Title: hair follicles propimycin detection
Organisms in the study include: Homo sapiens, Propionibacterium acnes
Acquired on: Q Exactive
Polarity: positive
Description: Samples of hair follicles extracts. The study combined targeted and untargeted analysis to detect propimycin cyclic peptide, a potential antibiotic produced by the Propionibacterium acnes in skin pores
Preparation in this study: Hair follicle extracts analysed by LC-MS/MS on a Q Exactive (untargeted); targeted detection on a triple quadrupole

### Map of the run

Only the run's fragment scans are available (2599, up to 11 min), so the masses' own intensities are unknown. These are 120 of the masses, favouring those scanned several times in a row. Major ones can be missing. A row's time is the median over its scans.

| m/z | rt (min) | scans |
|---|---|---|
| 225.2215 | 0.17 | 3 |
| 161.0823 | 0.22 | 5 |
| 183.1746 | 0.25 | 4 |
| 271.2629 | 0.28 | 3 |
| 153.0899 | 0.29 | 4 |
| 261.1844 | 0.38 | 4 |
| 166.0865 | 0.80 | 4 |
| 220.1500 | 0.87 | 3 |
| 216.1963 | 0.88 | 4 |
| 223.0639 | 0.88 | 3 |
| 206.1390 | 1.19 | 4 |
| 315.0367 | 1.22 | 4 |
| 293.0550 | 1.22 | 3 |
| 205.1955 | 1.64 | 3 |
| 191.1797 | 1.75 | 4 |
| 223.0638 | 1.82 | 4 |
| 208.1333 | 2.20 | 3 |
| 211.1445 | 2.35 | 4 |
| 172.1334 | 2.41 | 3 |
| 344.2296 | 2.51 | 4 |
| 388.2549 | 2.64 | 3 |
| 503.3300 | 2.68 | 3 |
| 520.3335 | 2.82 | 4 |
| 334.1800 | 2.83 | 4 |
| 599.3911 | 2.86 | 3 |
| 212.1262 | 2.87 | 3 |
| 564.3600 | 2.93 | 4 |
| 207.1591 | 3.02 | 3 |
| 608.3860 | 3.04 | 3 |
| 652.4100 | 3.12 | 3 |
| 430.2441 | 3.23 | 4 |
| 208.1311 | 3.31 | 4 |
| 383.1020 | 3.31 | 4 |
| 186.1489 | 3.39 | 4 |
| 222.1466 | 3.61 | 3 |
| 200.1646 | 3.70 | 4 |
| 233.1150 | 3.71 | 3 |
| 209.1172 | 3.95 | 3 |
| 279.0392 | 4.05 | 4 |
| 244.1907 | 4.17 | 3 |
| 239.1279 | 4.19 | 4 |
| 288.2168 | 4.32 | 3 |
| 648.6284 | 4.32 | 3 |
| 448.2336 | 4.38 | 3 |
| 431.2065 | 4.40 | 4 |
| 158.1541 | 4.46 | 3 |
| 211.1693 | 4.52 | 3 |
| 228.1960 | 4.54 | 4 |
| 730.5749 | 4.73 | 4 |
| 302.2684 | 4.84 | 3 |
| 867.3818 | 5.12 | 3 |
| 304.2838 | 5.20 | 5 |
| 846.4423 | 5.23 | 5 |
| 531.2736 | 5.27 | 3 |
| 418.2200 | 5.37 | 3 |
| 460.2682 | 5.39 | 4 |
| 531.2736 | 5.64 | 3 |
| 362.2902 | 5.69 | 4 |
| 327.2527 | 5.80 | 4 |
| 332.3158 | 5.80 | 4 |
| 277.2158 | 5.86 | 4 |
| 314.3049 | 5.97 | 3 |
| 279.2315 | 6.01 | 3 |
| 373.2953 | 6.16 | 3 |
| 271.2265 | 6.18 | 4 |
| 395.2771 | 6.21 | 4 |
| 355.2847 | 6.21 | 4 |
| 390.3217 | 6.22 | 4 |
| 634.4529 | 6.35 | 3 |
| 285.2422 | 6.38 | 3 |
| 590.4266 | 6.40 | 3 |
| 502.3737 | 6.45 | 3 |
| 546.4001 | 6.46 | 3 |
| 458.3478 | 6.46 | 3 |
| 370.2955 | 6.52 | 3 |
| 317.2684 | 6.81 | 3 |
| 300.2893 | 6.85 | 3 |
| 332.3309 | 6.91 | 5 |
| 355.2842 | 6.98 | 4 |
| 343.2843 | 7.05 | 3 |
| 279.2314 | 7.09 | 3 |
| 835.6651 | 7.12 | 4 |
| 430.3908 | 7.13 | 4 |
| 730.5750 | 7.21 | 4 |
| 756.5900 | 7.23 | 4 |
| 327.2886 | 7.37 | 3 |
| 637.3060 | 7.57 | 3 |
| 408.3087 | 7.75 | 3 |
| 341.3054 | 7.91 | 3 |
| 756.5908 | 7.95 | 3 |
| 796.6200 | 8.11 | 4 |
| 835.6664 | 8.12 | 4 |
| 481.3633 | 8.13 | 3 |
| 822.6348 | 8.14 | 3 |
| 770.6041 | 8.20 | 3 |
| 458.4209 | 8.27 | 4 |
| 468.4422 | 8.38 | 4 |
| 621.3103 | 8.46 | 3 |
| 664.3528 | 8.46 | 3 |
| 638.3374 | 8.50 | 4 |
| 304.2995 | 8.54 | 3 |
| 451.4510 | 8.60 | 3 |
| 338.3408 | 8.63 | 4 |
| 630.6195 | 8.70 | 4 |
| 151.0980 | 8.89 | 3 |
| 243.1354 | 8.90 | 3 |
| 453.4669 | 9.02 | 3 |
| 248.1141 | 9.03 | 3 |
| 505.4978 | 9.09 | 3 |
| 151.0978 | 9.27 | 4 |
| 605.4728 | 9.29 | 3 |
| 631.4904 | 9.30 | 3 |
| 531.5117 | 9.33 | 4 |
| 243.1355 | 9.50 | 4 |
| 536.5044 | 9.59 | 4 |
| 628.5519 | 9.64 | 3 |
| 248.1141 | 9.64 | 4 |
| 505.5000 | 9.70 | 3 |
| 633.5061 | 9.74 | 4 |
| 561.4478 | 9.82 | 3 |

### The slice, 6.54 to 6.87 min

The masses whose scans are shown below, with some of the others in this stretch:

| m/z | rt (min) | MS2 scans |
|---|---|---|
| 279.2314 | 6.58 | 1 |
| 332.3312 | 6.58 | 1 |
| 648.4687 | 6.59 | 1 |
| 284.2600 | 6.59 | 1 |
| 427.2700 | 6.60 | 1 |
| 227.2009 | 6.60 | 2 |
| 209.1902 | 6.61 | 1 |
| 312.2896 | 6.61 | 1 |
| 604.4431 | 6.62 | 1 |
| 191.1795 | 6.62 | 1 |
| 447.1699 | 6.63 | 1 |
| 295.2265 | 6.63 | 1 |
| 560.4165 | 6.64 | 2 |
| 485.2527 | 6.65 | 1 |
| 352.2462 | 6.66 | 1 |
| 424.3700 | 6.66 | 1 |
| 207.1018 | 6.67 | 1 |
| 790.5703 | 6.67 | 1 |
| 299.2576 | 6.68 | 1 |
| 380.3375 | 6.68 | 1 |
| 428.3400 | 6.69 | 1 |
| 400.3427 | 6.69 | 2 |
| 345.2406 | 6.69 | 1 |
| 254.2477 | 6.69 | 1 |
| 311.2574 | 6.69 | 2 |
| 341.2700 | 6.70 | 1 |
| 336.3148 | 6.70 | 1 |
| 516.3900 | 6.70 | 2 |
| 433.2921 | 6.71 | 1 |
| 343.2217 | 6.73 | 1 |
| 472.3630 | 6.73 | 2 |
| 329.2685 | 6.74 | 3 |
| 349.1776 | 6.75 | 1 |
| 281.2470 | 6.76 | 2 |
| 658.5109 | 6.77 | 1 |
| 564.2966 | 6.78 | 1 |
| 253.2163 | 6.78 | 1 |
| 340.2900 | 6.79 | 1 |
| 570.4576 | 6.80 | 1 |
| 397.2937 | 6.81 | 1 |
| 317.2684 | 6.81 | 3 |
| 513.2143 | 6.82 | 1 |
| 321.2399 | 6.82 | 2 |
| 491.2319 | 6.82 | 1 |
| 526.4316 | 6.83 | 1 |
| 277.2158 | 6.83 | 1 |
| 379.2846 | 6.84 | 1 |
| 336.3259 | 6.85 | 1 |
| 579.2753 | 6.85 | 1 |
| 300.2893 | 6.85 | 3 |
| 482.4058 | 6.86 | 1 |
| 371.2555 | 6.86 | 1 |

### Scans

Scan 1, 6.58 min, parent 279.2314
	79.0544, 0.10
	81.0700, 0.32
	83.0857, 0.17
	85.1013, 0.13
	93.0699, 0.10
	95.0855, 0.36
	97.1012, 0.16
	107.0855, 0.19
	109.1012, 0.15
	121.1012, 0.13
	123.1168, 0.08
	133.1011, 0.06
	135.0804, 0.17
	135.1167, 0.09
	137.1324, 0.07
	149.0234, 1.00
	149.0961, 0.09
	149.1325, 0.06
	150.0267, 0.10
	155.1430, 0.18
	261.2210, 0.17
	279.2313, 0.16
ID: Ion formula C18H31O2+; adduct and structure open.
Fragment ions: 79.0544 = C6H7+; 81.0700 = C6H9+; 83.0857 = C6H11+; 85.1013 = C6H13+; 93.0699 = C7H9+; 95.0855 = C7H11+; 97.1012 = C7H13+; 107.0855 = C8H11+; 109.1012 = C8H13+; 133.1011 = C10H13+; 135.0804 = C9H11O+; 137.1324 = C10H17+; 149.0961 = C10H13O+; 149.1325 = C11H17+; 155.1430 = C10H19O+; 261.2210 = C18H29O+; 279.2313 = C18H31O2+ precursor

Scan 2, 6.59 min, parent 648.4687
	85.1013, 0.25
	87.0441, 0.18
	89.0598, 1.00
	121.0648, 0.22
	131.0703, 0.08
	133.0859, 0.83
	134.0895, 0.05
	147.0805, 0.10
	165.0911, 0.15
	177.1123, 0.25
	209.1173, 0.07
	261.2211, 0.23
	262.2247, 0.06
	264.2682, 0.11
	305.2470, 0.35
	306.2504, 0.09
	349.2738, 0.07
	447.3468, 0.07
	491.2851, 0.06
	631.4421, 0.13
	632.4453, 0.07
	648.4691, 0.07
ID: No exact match. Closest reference: Nonoxynol-9, CCCCCCCCCc1ccc(OCCOCCOCCOCCOCCOCCOCCOCCOCCO)cc1 ([M+NH4]+ 634.4525), shifted by +14.0157 (+CH2). That gives C34H62O10 ([M+NH4]+). Reads as one more CH2 (methylated form or homolog). The formula is firmer than the structure.
Fragment ions: 85.1013 = C6H13+; 87.0441 = C4H7O2+; 121.0648 = C8H9O+; 131.0703 = C6H11O3+; 147.0805 = C10H11O+; 165.0911 = C10H13O2+; 209.1173 = C12H17O3+; 261.2211 = C18H29O+; 305.2470 = C20H33O2+; 349.2738 = C22H37O3+; 491.2851 = C24H43O10+; 631.4421 = C34H63O10+; 648.4691 = C34H66NO10+ precursor

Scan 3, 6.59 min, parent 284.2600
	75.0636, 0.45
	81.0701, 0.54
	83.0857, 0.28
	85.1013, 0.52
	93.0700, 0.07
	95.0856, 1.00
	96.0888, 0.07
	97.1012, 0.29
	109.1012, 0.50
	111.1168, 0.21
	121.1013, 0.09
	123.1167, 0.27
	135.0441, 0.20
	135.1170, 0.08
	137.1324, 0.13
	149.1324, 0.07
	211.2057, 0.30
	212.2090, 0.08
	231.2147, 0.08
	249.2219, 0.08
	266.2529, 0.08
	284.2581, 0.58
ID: Ion formula C17H34NO2+; adduct and structure open.
Fragment ions: 81.0701 = C6H9+; 83.0857 = C6H11+; 85.1013 = C6H13+; 93.0700 = C7H9+; 95.0856 = C7H11+; 97.1012 = C7H13+; 109.1012 = C8H13+; 111.1168 = C8H15+; 137.1324 = C10H17+; 149.1324 = C11H17+; 211.2057 = C14H27O+; 249.2219 = C17H29O+; 284.2581 = C17H34NO2+ precursor

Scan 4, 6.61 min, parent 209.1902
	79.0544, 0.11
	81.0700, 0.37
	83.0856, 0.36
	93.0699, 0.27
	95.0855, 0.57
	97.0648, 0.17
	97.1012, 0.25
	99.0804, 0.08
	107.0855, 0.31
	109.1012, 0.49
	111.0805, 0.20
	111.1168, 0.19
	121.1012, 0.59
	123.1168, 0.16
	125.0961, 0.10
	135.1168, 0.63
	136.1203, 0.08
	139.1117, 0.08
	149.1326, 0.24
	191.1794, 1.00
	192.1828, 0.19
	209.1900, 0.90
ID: Ion formula C14H25O+; adduct and structure open.
Fragment ions: 79.0544 = C6H7+; 81.0700 = C6H9+; 83.0856 = C6H11+; 93.0699 = C7H9+; 95.0855 = C7H11+; 97.0648 = C6H9O+; 97.1012 = C7H13+; 99.0804 = C6H11O+; 107.0855 = C8H11+; 109.1012 = C8H13+; 111.0805 = C7H11O+; 111.1168 = C8H15+; 125.0961 = C8H13O+; 139.1117 = C9H15O+; 149.1326 = C11H17+; 191.1794 = C14H23+; 209.1900 = C14H25O+ precursor

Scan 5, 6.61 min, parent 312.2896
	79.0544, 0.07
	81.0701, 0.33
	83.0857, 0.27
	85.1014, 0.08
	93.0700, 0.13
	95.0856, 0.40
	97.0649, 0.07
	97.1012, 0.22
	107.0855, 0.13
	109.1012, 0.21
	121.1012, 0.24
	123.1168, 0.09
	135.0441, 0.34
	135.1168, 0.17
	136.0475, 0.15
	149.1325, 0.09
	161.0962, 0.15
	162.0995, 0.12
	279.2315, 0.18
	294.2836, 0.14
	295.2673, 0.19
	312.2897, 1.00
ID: Ion formula C19H38NO2+; adduct and structure open.
Fragment ions: 79.0544 = C6H7+; 81.0701 = C6H9+; 83.0857 = C6H11+; 85.1014 = C6H13+; 93.0700 = C7H9+; 95.0856 = C7H11+; 97.0649 = C6H9O+; 97.1012 = C7H13+; 107.0855 = C8H11+; 109.1012 = C8H13+; 149.1325 = C11H17+; 312.2897 = C19H38NO2+ precursor

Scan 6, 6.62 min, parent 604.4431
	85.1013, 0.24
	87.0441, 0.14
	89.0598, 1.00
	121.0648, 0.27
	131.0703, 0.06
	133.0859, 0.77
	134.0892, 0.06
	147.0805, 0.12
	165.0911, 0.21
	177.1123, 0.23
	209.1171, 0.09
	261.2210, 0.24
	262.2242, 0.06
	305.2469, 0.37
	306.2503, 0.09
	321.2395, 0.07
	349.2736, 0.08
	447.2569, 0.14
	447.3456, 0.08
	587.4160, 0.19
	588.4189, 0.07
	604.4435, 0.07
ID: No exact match. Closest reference: Nonoxynol-9, CCCCCCCCCc1ccc(OCCOCCOCCOCCOCCOCCOCCOCCOCCO)cc1 ([M+NH4]+ 634.4525), shifted by -30.0106 (-CH2O). Formula C32H58O9, [M+NH4]+. The formula is firmer than the structure.
Fragment ions: 85.1013 = C6H13+; 87.0441 = C4H7O2+; 121.0648 = C8H9O+; 131.0703 = C6H11O3+; 147.0805 = C10H11O+; 165.0911 = C10H13O2+; 209.1171 = C12H17O3+; 261.2210 = C18H29O+; 305.2469 = C20H33O2+; 587.4160 = C32H59O9+; 604.4435 = C32H62NO9+ precursor

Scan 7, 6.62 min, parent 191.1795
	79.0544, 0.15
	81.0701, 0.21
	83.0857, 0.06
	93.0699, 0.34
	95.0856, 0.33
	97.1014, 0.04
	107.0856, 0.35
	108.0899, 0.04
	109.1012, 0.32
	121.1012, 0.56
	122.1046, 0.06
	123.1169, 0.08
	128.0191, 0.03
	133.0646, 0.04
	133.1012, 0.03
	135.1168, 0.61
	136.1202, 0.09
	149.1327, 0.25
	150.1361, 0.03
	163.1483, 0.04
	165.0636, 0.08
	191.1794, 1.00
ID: Ion formula C14H23+; adduct and structure open.
Fragment ions: 79.0544 = C6H7+; 81.0701 = C6H9+; 83.0857 = C6H11+; 93.0699 = C7H9+; 95.0856 = C7H11+; 97.1014 = C7H13+; 107.0856 = C8H11+; 109.1012 = C8H13+; 133.1012 = C10H13+; 149.1327 = C11H17+; 163.1483 = C12H19+; 191.1794 = C14H23+ precursor

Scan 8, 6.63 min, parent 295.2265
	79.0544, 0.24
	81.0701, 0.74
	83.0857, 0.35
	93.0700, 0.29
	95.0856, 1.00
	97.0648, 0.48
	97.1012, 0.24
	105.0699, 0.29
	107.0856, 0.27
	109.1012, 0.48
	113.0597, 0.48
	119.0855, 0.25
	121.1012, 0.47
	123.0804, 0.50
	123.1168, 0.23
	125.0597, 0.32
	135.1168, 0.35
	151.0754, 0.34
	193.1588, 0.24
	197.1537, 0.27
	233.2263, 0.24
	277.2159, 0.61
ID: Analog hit: FA 18:2 | [M+H-H2O]+ | delta +31.9898 | +O2. Ion formula C18H31O3+. The scaffold is a hypothesis.
Fragment ions: 79.0544 = C6H7+; 81.0701 = C6H9+; 83.0857 = C6H11+; 93.0700 = C7H9+; 95.0856 = C7H11+; 97.0648 = C6H9O+; 97.1012 = C7H13+; 105.0699 = C8H9+; 107.0856 = C8H11+; 109.1012 = C8H13+; 113.0597 = C6H9O2+; 119.0855 = C9H11+; 123.0804 = C8H11O+; 125.0597 = C7H9O2+; 151.0754 = C9H11O2+; 197.1537 = C12H21O2+; 277.2159 = C18H29O2+

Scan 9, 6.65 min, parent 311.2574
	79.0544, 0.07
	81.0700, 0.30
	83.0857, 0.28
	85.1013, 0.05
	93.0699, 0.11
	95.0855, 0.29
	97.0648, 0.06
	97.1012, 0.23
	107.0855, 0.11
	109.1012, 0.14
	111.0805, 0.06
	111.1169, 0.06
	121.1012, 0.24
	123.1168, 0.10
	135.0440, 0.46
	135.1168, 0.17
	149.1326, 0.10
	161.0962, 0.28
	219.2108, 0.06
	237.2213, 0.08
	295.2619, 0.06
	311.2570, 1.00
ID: Ion formula C19H35O3+; adduct and structure open.
Fragment ions: 79.0544 = C6H7+; 81.0700 = C6H9+; 83.0857 = C6H11+; 85.1013 = C6H13+; 93.0699 = C7H9+; 95.0855 = C7H11+; 97.0648 = C6H9O+; 97.1012 = C7H13+; 107.0855 = C8H11+; 109.1012 = C8H13+; 111.0805 = C7H11O+; 111.1169 = C8H15+; 149.1326 = C11H17+; 161.0962 = C11H13O+; 219.2108 = C16H27+; 237.2213 = C16H29O+; 311.2570 = C19H35O3+ precursor

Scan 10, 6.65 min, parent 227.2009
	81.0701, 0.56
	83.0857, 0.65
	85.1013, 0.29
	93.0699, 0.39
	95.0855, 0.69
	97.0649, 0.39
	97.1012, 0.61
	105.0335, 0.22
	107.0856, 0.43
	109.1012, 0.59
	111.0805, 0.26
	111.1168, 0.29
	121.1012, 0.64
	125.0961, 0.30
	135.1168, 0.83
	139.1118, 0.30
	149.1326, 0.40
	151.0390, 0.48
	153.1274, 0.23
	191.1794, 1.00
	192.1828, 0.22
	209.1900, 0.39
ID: Likely formula C14H26O2 ([M+H]+, ion C14H27O2+).
Candidates, with the chance of each: delta-Tetradecalactone, CCCCCCCCCC1CCCC(=O)O1 as [M+H]+: 0.13; gamma-Tetradecalactone, CCCCCCCCCCC1CCC(=O)O1 as [M+H]+: 0.07; hydroxytetradecanoate, CCCCCCCCCCCC(O)CC(=O)O as [M+H-H2O]+: 0.06; none of these: 0.74
Fragment ions: 81.0701 = C6H9+; 83.0857 = C6H11+; 85.1013 = C6H13+; 93.0699 = C7H9+; 95.0855 = C7H11+; 97.0649 = C6H9O+; 97.1012 = C7H13+; 107.0856 = C8H11+; 109.1012 = C8H13+; 111.0805 = C7H11O+; 111.1168 = C8H15+; 125.0961 = C8H13O+; 139.1118 = C9H15O+; 149.1326 = C11H17+; 153.1274 = C10H17O+; 191.1794 = C14H23+; 209.1900 = C14H25O+

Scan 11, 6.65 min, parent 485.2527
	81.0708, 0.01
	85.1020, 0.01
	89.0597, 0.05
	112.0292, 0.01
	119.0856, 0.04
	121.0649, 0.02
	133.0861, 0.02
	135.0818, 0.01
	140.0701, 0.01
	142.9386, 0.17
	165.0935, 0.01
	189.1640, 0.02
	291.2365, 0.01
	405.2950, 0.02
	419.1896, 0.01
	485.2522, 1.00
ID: Losses from the precursor: SO3 to 405.2950. By mass alone: 119.0856 C9H11+, 89.0597 C4H9O2+, 85.1020 C6H13+, 81.0708 C6H9+. Possible markers: 89.0597 (polyethylene glycol unit).

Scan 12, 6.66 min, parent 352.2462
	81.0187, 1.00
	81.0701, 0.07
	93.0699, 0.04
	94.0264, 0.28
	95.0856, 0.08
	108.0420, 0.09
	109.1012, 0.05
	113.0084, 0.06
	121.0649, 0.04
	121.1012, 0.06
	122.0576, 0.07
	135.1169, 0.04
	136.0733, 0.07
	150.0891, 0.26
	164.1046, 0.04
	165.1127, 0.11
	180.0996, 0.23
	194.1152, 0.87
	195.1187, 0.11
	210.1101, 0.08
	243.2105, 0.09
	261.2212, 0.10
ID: Likely formula C18H35NO4 ([M+Na]+, ion C18H35NNaO4+).
Candidates for C18H35NO4 [M+Na]+, with the chance of each: CCCCCCCCC1OOC(CCCCCCCC(N)=O)O1 (in silico): 0.19; none of these: 0.81
Fragment ions: 81.0701 = C6H9+; 94.0264 = C3H5NNaO+; 95.0856 = C7H11+; 108.0420 = C4H7NNaO+; 109.1012 = C8H13+; 122.0576 = C5H9NNaO+; 136.0733 = C6H11NNaO+; 150.0891 = C7H13NNaO+; 164.1046 = C8H15NNaO+; 165.1127 = C7H17O4+; 180.0996 = C8H15NNaO2+; 194.1152 = C9H17NNaO2+; 210.1101 = C9H17NNaO3+; 261.2212 = C18H29O+

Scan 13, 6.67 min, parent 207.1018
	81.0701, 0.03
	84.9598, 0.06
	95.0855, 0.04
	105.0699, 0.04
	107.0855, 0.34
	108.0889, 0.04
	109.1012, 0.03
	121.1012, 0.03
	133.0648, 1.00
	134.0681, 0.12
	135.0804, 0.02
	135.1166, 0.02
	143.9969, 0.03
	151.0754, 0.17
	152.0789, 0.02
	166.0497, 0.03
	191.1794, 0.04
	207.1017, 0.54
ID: Ion formula C12H15O3+; adduct and structure open.
Fragment ions: 95.0855 = C7H11+; 107.0855 = C8H11+; 133.0648 = C9H9O+; 151.0754 = C9H11O2+; 207.1017 = C12H15O3+ precursor

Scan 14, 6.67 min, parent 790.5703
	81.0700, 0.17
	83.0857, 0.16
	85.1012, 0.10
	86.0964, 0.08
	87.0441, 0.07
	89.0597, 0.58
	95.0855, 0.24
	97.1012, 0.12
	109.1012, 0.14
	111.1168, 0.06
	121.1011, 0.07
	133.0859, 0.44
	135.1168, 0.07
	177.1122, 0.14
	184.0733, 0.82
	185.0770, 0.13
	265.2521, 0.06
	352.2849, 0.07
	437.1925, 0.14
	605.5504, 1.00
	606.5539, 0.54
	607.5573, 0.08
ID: Level 3: PC O-38:7 | C46H80NO7P | [M+H]+.
Fragment ions: 81.0700 = C6H9+; 83.0857 = C6H11+; 85.1012 = C6H13+; 86.0964 = C5H12N+; 87.0441 = C4H7O2+; 95.0855 = C7H11+; 97.1012 = C7H13+; 109.1012 = C8H13+; 111.1168 = C8H15+; 184.0733 = C5H15NO4P+; 265.2521 = C18H33O+; 352.2849 = C21H38NO3+; 605.5504 = C39H73O4+

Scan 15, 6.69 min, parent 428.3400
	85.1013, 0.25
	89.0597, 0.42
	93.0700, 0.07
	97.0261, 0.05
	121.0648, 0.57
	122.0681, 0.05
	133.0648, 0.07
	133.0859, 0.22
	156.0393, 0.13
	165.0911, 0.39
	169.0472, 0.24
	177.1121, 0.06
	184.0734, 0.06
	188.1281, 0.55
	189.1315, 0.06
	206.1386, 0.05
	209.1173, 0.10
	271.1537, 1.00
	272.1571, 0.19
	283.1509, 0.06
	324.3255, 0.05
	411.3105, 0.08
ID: Ion formula C24H46NO5+; adduct and structure open.
Fragment ions: 85.1013 = C6H13+; 93.0700 = C7H9+; 121.0648 = C8H9O+; 133.0648 = C9H9O+; 165.0911 = C10H13O2+; 188.1281 = C9H18NO3+; 206.1386 = C9H20NO4+; 209.1173 = C12H17O3+; 271.1537 = C14H23O5+; 324.3255 = C21H42NO+; 411.3105 = C24H43O5+

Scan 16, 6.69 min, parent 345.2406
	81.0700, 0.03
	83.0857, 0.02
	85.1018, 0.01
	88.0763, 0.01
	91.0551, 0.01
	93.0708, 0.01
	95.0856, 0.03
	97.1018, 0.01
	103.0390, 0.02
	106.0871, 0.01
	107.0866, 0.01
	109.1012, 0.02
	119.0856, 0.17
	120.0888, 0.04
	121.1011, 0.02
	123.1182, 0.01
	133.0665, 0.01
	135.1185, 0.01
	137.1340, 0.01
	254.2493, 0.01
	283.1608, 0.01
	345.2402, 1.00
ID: Ion formula C20H34NaO3+; adduct and structure open. This ion alone may not settle the call.
Fragment ions: 81.0700 = C6H9+; 83.0857 = C6H11+; 91.0551 = C7H7+; 93.0708 = C7H9+; 95.0856 = C7H11+; 97.1018 = C7H13+; 103.0390 = C4H7O3+; 109.1012 = C8H13+; 119.0856 = C9H11+; 345.2402 = C20H34NaO3+ precursor

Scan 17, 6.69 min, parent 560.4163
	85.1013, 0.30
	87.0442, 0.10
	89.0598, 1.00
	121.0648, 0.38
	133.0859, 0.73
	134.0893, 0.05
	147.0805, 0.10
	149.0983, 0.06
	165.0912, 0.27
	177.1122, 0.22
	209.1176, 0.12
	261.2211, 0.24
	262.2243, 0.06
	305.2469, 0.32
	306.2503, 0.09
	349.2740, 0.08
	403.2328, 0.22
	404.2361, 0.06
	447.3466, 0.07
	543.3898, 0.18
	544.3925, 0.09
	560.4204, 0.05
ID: Likely formula C30H54O8 ([M+NH4]+, ion C30H58NO8+).
Fragment ions: 85.1013 = C6H13+; 87.0442 = C4H7O2+; 121.0648 = C8H9O+; 147.0805 = C10H11O+; 165.0912 = C10H13O2+; 209.1176 = C12H17O3+; 261.2211 = C18H29O+; 305.2469 = C20H33O2+; 403.2328 = C20H35O8+; 447.3466 = C28H47O4+; 543.3898 = C30H55O8+; 560.4204 = C30H58NO8+ precursor

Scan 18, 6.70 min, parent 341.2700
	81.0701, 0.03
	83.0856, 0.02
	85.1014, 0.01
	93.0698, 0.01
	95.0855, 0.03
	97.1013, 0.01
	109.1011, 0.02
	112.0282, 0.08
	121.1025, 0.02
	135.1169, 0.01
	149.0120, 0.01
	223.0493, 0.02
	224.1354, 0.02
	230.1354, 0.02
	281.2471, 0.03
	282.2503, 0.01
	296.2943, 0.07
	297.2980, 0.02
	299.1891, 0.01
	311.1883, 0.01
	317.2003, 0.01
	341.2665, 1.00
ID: By mass alone: 109.1011 C8H13+, 97.1013 C7H13+, 95.0855 C7H11+, 93.0698 C7H9+, 85.1014 C6H13+, 83.0856 C6H11+, 81.0701 C6H9+.

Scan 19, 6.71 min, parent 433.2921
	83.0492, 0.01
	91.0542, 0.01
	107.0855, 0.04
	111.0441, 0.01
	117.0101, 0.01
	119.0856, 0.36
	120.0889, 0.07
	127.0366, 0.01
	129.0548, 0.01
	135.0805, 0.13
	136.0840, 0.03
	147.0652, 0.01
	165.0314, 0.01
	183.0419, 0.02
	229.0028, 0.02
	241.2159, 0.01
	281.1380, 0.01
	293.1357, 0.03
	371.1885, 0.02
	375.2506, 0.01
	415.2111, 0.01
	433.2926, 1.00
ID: Likely formula C24H42O5 ([M+Na]+, ion C24H42NaO5+). This ion alone may not settle the call.
Fragment ions: 107.0855 = C8H11+; 119.0856 = C9H11+; 135.0805 = C9H11O+; 293.1357 = C14H22NaO5+; 433.2926 = C24H42NaO5+ precursor

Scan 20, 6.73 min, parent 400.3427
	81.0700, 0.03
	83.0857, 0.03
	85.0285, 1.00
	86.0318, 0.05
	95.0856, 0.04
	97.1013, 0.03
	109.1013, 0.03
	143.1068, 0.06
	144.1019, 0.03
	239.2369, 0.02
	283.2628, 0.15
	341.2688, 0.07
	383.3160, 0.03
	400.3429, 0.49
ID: Fragments are those of a acylcarnitine. Mass fits CAR 16:0, C23H45NO4, as [M+H]+.
Fragment ions: 85.0285 = C4H5O2+; 95.0856 = C7H11+; 143.1068 = C8H15O2+; 283.2628 = C18H35O2+; 341.2688 = C20H37O4+; 400.3429 = C23H46NO4+ precursor

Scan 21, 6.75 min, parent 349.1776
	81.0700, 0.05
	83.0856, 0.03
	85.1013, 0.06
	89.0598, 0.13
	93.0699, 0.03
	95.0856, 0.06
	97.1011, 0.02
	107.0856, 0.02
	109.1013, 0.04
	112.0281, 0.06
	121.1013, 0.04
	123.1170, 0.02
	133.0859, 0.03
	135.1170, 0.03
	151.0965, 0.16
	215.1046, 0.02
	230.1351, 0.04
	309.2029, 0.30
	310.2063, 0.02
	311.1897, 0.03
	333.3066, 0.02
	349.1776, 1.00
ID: By mass alone: 109.1013 C8H13+, 107.0856 C8H11+, 97.1011 C7H13+, 95.0856 C7H11+, 93.0699 C7H9+, 89.0598 C4H9O2+, 85.1013 C6H13+, 83.0856 C6H11+, 81.0700 C6H9+. Possible markers: 89.0598 (polyethylene glycol unit).

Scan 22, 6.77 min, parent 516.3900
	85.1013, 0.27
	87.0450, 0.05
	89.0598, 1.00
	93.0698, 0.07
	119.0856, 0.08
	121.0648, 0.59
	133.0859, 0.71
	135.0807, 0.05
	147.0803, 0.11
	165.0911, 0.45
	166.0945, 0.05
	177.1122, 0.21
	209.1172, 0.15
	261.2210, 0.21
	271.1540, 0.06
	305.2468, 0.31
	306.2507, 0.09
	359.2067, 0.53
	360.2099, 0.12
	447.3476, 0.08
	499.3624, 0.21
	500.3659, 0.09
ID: [M+NH4]+ of C28H50O7; a weak lead is CCCCCCCCCCc1ccc(OCCOCCOCCOCCOCCOCCO)cc1 or something close to it.
Candidates for C28H50O7 [M+NH4]+, with the chance of each: CCCCCCCCCCc1ccc(OCCOCCOCCOCCOCCOCCO)cc1: 0.30; CCCCCCCC(C)(C)c1ccc(OCCOCCOCCOCCOCCOCCO)cc1 (in silico): 0.03; none of these: 0.67
Fragment ions: 85.1013 = C6H13+; 87.0450 = C4H7O2+; 93.0698 = C7H9+; 119.0856 = C9H11+; 121.0648 = C8H9O+; 135.0807 = C9H11O+; 147.0803 = C10H11O+; 165.0911 = C10H13O2+; 209.1172 = C12H17O3+; 261.2210 = C18H29O+; 271.1540 = C14H23O5+; 359.2067 = C18H31O7+; 499.3624 = C28H51O7+

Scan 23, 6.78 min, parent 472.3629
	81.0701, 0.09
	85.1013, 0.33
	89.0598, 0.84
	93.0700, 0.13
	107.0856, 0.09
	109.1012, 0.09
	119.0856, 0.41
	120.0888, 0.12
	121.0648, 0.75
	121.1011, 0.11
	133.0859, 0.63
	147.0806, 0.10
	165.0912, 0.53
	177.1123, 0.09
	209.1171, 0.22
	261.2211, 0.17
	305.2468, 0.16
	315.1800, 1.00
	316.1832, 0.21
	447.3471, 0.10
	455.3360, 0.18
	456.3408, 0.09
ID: Likely formula C26H46O6 ([M+NH4]+, ion C26H50NO6+). Likely class: Benzene and substituted derivatives.
Candidates for C26H46O6 [M+NH4]+, with the chance of each: CCCCCCCC(C)(C)c1ccc(OCCOCCOCCOCCOCCO)cc1 (in silico): 0.07; CCCCCCCCCCc1ccc(OCCOCCOCCOCCOCCO)cc1 (in silico): 0.06; none of these: 0.87
Fragment ions: 81.0701 = C6H9+; 85.1013 = C6H13+; 93.0700 = C7H9+; 107.0856 = C8H11+; 109.1012 = C8H13+; 119.0856 = C9H11+; 121.0648 = C8H9O+; 147.0806 = C10H11O+; 165.0912 = C10H13O2+; 209.1171 = C12H17O3+; 315.1800 = C16H27O6+; 455.3360 = C26H47O6+

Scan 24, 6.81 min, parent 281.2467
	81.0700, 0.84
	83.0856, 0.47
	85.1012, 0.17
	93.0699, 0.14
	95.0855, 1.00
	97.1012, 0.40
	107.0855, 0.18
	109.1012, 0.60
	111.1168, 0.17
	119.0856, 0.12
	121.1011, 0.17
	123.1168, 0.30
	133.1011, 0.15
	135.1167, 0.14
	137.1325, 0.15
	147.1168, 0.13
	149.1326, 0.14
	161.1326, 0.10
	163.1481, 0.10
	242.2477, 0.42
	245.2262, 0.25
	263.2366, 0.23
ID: Ion formula C18H33O2+; adduct and structure open. Likely class: Fatty Acyls.
Fragment ions: 81.0700 = C6H9+; 83.0856 = C6H11+; 85.1012 = C6H13+; 93.0699 = C7H9+; 95.0855 = C7H11+; 97.1012 = C7H13+; 107.0855 = C8H11+; 109.1012 = C8H13+; 111.1168 = C8H15+; 119.0856 = C9H11+; 133.1011 = C10H13+; 137.1325 = C10H17+; 147.1168 = C11H15+; 149.1326 = C11H17+; 163.1481 = C12H19+; 245.2262 = C18H29+; 263.2366 = C18H31O+

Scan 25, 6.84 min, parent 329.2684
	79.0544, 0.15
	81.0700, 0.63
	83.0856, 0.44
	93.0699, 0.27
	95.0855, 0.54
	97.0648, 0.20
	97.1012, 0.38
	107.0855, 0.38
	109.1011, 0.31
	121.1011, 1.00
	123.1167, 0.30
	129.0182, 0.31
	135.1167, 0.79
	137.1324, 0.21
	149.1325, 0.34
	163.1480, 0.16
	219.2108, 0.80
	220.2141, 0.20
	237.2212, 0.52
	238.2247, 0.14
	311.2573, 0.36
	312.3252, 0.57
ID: Likely formula C19H36O4 ([M+H]+, ion C19H37O4+).
Fragment ions: 79.0544 = C6H7+; 81.0700 = C6H9+; 83.0856 = C6H11+; 93.0699 = C7H9+; 95.0855 = C7H11+; 97.0648 = C6H9O+; 97.1012 = C7H13+; 107.0855 = C8H11+; 109.1011 = C8H13+; 137.1324 = C10H17+; 149.1325 = C11H17+; 163.1480 = C12H19+; 219.2108 = C16H27+; 237.2212 = C16H29O+; 311.2573 = C19H35O3+

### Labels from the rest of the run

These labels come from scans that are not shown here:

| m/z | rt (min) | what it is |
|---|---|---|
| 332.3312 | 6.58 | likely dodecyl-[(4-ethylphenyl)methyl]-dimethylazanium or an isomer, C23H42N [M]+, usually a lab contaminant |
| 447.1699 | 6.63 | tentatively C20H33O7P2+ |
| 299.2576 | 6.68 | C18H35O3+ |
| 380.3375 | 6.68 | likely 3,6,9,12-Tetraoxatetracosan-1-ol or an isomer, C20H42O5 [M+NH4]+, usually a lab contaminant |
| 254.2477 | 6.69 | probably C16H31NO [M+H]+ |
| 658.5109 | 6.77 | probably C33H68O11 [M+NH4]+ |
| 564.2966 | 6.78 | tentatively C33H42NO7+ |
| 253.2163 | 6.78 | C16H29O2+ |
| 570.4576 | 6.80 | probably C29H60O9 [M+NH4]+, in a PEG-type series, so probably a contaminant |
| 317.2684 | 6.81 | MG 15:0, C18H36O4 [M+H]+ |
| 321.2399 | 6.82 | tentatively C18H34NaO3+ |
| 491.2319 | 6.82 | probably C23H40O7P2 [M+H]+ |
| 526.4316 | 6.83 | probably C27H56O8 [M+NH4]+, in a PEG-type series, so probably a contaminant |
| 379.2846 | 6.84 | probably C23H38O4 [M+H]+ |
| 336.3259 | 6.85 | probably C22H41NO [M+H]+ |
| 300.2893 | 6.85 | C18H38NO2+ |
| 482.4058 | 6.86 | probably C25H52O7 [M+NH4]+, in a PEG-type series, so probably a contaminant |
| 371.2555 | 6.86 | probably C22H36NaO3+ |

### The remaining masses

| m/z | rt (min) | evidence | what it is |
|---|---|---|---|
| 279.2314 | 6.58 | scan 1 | C18H31O2+ |
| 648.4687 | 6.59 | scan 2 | probably C34H62O10 [M+NH4]+, in a PEG-type series, so probably a contaminant |
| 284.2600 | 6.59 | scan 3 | C17H34NO2+ |
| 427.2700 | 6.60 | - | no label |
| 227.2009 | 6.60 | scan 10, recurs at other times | probably C14H26O2 [M+H]+ (perhaps background, or a peak's tail) |
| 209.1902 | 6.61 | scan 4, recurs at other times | C14H25O+ (perhaps background, or a peak's tail) |
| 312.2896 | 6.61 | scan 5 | C19H38NO2+ |
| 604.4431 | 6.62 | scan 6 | probably C32H58O9 [M+NH4]+, in a PEG-type series, so probably a contaminant |
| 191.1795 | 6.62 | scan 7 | C14H23+ |
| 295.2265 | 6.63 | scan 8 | C18H31O3+ |
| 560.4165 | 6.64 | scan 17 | probably C30H54O8 [M+NH4]+, in a PEG-type series, so probably a contaminant |
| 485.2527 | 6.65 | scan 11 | no label |
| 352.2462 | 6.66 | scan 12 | probably C18H35NO4 [M+Na]+ |
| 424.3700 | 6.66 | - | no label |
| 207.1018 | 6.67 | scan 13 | C12H15O3+ |
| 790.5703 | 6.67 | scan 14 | PC O-38:7, C46H80NO7P [M+H]+ |
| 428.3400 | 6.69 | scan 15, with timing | probably [M+NH4]+ of the molecule that gives 433.2921 (C24H42O5) |
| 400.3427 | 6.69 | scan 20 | CAR 16:0, C23H45NO4 [M+H]+ |
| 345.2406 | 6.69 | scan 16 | probably C20H34NaO3+ |
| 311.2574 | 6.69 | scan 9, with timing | probably [M+H-H2O]+ of the molecule that gives 329.2685 (C19H36O4) |
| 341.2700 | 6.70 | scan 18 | no label |
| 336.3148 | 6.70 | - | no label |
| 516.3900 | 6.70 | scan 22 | tentatively CCCCCCCCCCc1ccc(OCCOCCOCCOCCOCCOCCO)cc1 or an isomer, C28H50O7 [M+NH4]+, usually a lab contaminant |
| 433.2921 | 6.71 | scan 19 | probably C24H42O5 [M+Na]+ |
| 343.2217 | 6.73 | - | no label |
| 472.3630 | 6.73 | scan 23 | probably C26H46O6 [M+NH4]+, in a PEG-type series, so probably a contaminant |
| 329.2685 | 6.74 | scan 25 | probably C19H36O4 [M+H]+ |
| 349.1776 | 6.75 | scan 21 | no label |
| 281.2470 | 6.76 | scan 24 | C18H33O2+ |
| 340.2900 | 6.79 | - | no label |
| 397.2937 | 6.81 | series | probably an ethoxylated polymer, in a series with steps of C2H4O |
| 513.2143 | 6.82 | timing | probably [M+Na]+ of the molecule that gives 491.2319 (C23H40O7P2) |
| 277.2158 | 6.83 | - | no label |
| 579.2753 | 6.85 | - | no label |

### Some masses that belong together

- At 6.71 min, 2 masses probably come from one molecule, C24H42O5: 433.2921 [M+Na]+ and 428.3400 [M+NH4]+.
- At 6.74 min, 2 masses probably come from one molecule, C19H36O4: 329.2685 [M+H]+ and 311.2574 [M+H-H2O]+.
- At 6.82 min, 2 masses probably come from one molecule, C23H40O7P2: 491.2319 [M+H]+ and 513.2143 [M+Na]+.